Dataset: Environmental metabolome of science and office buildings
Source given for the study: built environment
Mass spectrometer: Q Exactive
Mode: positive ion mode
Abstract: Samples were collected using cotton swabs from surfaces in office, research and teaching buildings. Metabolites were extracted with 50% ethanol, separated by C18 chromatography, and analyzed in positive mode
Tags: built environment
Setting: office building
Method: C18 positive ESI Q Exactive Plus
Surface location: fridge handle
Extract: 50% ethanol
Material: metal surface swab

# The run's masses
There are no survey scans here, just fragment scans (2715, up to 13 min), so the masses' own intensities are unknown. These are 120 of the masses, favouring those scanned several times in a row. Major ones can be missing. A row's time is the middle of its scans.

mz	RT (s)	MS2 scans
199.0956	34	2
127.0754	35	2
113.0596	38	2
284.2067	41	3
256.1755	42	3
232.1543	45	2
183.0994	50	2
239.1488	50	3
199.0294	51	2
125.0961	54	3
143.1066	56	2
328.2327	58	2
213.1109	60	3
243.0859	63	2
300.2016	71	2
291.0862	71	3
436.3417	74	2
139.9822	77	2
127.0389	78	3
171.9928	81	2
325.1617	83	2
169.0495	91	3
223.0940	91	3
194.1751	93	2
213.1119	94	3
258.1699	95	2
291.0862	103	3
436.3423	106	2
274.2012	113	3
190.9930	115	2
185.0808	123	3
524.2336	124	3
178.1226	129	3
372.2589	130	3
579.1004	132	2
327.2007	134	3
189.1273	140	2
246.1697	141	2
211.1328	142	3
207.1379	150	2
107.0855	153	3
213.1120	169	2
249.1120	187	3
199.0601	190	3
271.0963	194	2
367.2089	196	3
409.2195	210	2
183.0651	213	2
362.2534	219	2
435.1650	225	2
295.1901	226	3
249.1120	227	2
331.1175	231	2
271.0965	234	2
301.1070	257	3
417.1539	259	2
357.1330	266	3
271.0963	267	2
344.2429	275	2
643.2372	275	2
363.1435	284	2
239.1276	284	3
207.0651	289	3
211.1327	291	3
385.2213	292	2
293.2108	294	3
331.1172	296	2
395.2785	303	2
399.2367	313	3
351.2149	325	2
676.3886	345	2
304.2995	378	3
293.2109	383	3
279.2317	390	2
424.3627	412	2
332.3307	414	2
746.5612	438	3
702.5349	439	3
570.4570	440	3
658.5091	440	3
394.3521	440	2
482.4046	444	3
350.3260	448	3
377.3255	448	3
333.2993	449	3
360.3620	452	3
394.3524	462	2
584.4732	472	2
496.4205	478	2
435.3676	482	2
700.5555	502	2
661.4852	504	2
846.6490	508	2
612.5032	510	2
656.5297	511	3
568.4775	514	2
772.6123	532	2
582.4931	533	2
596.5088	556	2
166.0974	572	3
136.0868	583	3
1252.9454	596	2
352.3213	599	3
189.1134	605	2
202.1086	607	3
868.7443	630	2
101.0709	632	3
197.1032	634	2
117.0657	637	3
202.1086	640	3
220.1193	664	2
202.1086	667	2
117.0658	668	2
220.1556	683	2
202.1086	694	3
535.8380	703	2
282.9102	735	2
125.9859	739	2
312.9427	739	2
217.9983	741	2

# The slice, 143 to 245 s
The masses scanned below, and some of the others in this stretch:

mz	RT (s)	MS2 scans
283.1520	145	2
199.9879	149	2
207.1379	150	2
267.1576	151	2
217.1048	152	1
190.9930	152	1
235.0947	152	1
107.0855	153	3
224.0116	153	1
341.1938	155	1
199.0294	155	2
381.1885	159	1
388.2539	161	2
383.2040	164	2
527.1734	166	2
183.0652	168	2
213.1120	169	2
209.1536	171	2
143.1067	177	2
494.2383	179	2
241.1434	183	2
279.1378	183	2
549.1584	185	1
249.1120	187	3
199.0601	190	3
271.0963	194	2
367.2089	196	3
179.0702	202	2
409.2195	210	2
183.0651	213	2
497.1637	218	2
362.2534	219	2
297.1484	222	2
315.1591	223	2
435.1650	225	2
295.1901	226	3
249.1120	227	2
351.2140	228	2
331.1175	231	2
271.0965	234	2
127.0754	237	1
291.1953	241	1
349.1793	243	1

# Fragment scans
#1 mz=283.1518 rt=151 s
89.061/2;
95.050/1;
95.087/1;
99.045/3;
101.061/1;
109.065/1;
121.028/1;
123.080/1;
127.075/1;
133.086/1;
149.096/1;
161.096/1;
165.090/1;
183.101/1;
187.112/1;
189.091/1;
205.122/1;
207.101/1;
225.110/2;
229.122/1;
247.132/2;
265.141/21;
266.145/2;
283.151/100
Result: Neutral losses: H2O to 265.141. Assigned ions: 265.141 C13H22NaO4+, 225.110 C10H18NaO4+. Ion C13H24NaO5+, likely [M+Na]+ of C13H24O5; structure open.

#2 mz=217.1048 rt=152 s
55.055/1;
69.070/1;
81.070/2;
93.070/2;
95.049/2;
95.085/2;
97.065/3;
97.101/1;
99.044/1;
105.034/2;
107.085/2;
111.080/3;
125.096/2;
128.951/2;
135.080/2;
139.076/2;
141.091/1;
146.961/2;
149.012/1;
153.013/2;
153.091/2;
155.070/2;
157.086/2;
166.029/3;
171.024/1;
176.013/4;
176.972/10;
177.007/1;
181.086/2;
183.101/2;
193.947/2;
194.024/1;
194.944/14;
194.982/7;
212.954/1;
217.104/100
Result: By mass alone: 155.070 C8H11O3+, 107.085 C8H11+, 93.070 C7H9+, 81.070 C6H9+, 55.055 C4H7+.

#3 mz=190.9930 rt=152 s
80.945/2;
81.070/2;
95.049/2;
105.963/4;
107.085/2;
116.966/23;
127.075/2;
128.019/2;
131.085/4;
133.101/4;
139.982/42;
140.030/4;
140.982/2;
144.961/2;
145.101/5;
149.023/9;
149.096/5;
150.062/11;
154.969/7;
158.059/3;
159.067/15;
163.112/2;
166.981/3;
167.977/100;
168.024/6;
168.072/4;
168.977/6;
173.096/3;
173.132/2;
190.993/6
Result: Likely inorganic or metal-containing ion.

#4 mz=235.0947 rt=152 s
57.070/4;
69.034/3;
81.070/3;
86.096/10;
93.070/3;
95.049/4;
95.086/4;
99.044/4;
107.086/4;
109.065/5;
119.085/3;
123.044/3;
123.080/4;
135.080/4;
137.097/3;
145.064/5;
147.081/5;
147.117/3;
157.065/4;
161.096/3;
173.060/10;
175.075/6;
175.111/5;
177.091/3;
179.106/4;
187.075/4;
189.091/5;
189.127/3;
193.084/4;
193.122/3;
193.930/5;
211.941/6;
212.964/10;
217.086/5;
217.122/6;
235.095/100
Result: Neutral losses: C2H2O to 193.084. By mass alone: 123.080 C8H11O+, 109.065 C7H9O+, 99.044 C5H7O2+, 95.086 C7H11+, 86.096 C5H12N+. Possible markers: 86.096 (leucine or isoleucine immonium).

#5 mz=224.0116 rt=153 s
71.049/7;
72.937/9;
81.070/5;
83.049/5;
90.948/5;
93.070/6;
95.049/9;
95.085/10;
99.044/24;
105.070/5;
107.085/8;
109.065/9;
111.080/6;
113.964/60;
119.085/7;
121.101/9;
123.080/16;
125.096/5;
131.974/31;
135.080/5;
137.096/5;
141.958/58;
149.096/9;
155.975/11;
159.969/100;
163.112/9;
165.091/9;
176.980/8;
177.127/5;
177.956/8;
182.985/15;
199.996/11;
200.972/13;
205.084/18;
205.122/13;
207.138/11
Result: Reads as iron adduct ion (FeC7H10N3O2+).

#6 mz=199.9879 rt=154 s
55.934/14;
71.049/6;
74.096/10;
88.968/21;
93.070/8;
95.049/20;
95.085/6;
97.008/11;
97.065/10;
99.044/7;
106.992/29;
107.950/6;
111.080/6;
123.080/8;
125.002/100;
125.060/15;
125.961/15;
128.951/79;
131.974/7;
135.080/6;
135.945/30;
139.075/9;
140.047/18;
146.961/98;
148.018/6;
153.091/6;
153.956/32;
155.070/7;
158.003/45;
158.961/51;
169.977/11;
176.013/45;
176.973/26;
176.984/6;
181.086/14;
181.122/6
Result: Reads as iron adduct ion (FeC5H8N2O3+).

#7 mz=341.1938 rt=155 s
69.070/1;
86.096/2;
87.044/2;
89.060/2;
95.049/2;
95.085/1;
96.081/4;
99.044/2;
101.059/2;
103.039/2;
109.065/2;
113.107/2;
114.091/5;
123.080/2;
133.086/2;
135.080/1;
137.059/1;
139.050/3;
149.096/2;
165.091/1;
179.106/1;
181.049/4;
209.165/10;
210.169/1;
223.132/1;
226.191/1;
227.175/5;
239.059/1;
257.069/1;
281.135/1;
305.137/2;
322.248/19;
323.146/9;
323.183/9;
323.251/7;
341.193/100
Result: Neutral losses: H2O to 323.183. By mass alone: 139.050 C6H7N2O2+, 123.080 C8H11O+, 114.091 C6H12NO+, 96.081 C6H10N+, 89.060 C4H9O2+.

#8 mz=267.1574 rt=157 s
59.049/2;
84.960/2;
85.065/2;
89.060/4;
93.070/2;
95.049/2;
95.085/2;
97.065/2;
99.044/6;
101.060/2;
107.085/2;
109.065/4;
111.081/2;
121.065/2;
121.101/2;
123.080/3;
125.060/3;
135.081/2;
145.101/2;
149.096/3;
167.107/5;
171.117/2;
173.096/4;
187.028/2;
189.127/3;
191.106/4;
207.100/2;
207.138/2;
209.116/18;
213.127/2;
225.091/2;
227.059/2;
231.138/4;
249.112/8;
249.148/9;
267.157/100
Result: By mass alone: 167.107 C10H15O2+, 149.096 C10H13O+, 109.065 C7H9O+, 99.044 C5H7O2+, 89.060 C4H9O2+. Possible markers: 89.060 (polyethylene glycol unit).

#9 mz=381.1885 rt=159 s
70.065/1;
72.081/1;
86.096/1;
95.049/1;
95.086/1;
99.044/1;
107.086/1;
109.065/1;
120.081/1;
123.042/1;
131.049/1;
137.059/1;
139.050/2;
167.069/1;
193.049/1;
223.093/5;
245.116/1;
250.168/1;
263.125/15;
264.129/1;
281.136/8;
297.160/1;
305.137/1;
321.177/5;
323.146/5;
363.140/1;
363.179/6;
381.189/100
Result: By mass alone: 139.050 C6H7N2O2+, 99.044 C5H7O2+.

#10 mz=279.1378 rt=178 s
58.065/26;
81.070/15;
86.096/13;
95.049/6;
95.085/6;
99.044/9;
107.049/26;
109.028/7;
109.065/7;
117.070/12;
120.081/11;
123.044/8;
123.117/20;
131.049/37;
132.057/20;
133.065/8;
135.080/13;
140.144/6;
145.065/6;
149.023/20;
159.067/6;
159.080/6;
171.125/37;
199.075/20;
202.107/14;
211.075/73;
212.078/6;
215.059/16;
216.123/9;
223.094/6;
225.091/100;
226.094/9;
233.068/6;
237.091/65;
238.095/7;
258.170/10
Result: Neutral losses: C3H6 to 237.091, C5H8 to 211.075. By mass alone: 123.117 C9H15+, 107.049 C7H7O+, 86.096 C5H12N+, 81.070 C6H9+, 58.065 C3H8N+.

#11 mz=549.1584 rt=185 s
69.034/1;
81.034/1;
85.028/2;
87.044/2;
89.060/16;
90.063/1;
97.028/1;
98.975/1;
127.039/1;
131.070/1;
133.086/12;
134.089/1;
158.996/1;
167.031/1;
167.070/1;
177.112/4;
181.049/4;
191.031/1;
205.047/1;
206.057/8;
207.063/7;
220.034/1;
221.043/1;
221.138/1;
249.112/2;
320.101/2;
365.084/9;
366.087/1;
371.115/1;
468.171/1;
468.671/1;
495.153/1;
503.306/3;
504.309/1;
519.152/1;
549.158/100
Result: Ion C24H30NaO13+, likely [M+Na]+ of C24H30O13; structure open. Likely class: Tannins.
Possible structures for C24H30O13 [M+Na]+ (probability):
- 0.18 COc1cc(C(=O)OCC2OC(Oc3c(OC)cc(CO)cc3OC)C(O)C(O)C2O)cc(OC)c1O (in silico)
- 0.82 not listed

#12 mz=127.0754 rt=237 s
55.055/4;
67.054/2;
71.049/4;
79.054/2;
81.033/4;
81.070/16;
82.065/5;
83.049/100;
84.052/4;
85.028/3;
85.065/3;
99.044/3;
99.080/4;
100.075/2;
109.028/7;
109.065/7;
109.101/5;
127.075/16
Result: Composition C7H11O2+; not identified further.

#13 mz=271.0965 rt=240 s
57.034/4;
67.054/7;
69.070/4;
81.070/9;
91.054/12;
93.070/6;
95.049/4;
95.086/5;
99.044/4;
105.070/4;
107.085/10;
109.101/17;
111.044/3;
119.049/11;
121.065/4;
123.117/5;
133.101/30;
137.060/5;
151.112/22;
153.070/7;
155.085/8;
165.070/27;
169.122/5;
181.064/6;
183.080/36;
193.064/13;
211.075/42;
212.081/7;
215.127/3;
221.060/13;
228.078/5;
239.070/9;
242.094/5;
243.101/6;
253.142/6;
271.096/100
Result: Composition C16H15O4+; not identified further.

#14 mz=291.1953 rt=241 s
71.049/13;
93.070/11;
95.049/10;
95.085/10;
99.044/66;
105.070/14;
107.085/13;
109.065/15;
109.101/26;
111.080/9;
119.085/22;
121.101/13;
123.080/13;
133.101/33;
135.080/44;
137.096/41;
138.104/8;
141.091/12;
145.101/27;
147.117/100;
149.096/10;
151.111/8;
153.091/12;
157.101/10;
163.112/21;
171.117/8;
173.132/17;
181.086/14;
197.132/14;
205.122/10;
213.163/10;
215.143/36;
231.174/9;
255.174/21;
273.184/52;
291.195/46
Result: Composition C18H27O3+; not identified further.

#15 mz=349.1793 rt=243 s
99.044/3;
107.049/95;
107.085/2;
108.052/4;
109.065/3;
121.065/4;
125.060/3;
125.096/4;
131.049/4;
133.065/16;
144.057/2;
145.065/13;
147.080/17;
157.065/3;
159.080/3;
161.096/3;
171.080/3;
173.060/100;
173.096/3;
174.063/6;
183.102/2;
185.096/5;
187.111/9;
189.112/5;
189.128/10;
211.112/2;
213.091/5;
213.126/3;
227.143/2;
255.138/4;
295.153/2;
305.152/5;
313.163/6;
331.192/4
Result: Best ion formula, uncertain: C23H25O3+.

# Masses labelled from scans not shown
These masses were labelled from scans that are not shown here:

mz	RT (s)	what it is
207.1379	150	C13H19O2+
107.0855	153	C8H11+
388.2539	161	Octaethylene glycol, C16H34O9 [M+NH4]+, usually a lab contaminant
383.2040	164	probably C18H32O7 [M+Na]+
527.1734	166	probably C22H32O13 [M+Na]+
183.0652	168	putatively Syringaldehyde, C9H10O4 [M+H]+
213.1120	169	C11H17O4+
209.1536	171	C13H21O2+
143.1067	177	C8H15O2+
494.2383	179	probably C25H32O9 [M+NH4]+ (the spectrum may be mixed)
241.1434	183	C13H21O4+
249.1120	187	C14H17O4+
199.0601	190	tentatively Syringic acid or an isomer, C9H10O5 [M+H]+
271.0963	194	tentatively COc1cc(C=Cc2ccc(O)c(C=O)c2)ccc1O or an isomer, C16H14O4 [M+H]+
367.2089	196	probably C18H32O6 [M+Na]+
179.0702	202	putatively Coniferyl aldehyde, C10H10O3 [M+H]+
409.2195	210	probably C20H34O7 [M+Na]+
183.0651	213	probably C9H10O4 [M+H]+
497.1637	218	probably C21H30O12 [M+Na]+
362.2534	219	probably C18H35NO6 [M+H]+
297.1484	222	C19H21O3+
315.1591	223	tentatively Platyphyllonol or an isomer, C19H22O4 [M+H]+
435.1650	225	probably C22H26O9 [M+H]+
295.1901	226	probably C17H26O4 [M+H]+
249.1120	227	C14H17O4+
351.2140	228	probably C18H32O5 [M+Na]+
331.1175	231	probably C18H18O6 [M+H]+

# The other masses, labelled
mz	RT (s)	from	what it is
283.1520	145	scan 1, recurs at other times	probably C13H24O5 [M+Na]+ (perhaps background, or a peak's tail)
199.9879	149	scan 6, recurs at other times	probably an iron adduct ion (perhaps background, or a peak's tail)
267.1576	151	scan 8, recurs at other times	no label (perhaps background, or a peak's tail)
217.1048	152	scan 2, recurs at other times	no label (perhaps background, or a peak's tail)
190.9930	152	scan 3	probably an inorganic or metal-containing ion
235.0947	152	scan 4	no label
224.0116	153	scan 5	probably an iron adduct ion
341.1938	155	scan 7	no label
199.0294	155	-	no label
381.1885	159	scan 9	no label
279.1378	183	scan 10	no label
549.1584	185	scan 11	probably C24H30O13 [M+Na]+
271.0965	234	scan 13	C16H15O4+
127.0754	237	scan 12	C7H11O2+
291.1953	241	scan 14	C18H27O3+
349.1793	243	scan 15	tentatively C23H25O3+